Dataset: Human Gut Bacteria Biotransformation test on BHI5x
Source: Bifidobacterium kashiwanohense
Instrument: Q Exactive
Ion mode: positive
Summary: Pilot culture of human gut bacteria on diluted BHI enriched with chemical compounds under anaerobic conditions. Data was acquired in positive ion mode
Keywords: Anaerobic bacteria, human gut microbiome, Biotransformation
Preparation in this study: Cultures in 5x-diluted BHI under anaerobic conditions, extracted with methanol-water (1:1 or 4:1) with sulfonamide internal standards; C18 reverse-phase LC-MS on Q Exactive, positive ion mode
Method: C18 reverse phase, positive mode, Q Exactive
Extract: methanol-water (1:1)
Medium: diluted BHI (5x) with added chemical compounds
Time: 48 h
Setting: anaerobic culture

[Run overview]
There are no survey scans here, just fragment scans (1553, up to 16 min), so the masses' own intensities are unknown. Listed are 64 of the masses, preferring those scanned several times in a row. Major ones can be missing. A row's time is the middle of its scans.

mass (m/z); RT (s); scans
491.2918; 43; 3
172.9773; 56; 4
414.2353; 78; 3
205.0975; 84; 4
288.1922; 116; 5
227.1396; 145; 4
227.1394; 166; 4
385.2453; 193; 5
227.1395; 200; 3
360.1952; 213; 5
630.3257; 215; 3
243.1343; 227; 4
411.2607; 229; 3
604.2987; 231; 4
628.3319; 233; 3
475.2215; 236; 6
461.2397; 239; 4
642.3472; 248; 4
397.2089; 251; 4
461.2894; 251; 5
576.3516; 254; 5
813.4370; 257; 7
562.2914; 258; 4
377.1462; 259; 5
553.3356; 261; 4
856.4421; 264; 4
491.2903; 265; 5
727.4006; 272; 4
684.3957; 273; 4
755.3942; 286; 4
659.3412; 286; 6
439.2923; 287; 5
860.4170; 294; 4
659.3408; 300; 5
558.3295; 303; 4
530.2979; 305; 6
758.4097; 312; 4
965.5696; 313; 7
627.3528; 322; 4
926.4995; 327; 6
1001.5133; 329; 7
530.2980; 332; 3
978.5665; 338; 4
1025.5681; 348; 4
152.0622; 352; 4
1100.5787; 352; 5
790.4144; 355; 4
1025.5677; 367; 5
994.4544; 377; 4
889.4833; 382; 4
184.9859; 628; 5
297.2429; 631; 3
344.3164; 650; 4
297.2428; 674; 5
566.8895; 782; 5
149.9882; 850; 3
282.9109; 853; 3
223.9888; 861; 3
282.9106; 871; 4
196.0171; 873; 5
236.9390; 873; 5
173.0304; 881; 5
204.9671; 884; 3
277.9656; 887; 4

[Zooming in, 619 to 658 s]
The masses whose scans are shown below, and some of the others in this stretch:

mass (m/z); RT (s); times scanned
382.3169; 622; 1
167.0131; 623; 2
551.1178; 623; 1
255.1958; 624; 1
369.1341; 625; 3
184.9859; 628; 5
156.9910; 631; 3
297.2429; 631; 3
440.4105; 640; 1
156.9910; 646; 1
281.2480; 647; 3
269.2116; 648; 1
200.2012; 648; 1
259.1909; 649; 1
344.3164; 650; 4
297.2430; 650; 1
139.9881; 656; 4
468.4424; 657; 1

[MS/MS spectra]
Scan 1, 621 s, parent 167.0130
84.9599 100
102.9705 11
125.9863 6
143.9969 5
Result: Reads as calcium adduct ion (CaC5H7N2O2+). Confidence 0.89.

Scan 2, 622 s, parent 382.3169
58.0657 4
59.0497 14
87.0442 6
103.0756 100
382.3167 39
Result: Tentative composition C19H44NO6+. Confidence 0.59.
Candidates for C19H40O6 [M+NH4]+, with the chance of each: CCCCCCCCOCCOCCOCCOCCOCCOC 40% | none of these 60%

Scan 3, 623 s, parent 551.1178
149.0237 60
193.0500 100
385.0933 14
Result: [M+H]+ of C28H22O12, probably O=C(O)c1ccc(C(=O)OCCOC(=O)c2ccc(C(=O)OCCOC(=O)c3ccc(C(=O)O)cc3)cc2)cc1. Confidence 0.74. Class: Carboxylic acids and derivatives.
Candidates for C28H22O12 [M+H]+, with the chance of each: O=C(O)c1ccc(C(=O)OCCOC(=O)c2ccc(C(=O)OCCOC(=O)c3ccc(C(=O)O)cc3)cc2)cc1 74% | none of these 26%

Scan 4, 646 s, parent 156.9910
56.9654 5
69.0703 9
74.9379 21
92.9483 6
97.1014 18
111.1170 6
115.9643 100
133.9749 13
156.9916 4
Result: Likely inorganic or metal-containing ion. Confidence 0.80.

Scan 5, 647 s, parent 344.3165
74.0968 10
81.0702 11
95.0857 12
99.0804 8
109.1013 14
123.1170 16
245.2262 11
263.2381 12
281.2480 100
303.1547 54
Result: Ion C20H42NO3+, likely [M+NH4]+ of C20H38O3; structure open. Confidence 0.96.
Candidates for C20H38O3 [M+NH4]+, with the chance of each: ethyl 13-oxooctadecanoate, CCCCCC(=O)CCCCCCCCCCCC(=O)OCC 16% | ethyl 7-oxooctadecanoate, CCCCCCCCCCCC(=O)CCCCCC(=O)OCC 5% | ethyl 8-oxooctadecanoate, CCCCCCCCCCC(=O)CCCCCCC(=O)OCC 4% | ethyl 10-oxooctadecanoate, CCCCCCCCC(=O)CCCCCCCCC(=O)OCC 4% | none of these 71%

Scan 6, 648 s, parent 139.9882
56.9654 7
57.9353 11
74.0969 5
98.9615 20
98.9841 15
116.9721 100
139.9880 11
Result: Likely inorganic or metal-containing ion. Confidence 0.80.

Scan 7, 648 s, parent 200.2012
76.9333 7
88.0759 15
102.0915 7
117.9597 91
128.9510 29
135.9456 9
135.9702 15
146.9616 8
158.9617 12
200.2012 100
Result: Ion formula C12H26NO+; adduct and structure open. Some main peaks are unassigned, so the spectrum may be mixed.

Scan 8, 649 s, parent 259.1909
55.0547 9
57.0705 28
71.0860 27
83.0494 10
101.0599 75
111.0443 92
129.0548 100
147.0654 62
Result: Likely Mono(2-ethylhexyl) adipate, CCCCC(CC)COC(=O)CCCCC(=O)O or a close isomer (C14H26O4, [M+H]+). Confidence 0.83.
Candidates for C14H26O4 [M+H]+, with the chance of each: Mono(2-ethylhexyl) adipate, CCCCC(CC)COC(=O)CCCCC(=O)O 40% | Diisobutyl adipate, CC(C)COC(=O)CCCCC(=O)OCC(C)C 4% | none of these 56%

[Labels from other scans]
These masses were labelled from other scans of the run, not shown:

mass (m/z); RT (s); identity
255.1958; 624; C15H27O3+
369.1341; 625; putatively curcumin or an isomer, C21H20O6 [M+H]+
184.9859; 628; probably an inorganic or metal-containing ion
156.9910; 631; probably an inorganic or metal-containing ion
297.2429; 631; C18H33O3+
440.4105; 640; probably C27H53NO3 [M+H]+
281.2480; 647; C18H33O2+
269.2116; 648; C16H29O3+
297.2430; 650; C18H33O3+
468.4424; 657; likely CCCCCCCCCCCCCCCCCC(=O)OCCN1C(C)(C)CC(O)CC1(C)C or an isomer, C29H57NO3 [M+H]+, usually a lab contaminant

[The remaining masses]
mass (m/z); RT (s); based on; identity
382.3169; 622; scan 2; tentatively C19H44NO6+
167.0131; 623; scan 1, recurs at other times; probably a calcium adduct ion (perhaps background, or a peak's tail)
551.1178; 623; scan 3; likely O=C(O)c1ccc(C(=O)OCCOC(=O)c2ccc(C(=O)OCCOC(=O)c3ccc(C(=O)O)cc3)cc2)cc1, C28H22O12 [M+H]+, usually a lab contaminant
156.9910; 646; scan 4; probably an inorganic or metal-containing ion
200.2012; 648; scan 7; probably C12H26NO+ (the spectrum may be mixed)
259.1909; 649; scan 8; likely Mono(2-ethylhexyl) adipate or an isomer, C14H26O4 [M+H]+, usually a lab contaminant
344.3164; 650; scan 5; probably C20H38O3 [M+NH4]+
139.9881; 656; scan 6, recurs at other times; probably an inorganic or metal-containing ion (perhaps background, or a peak's tail)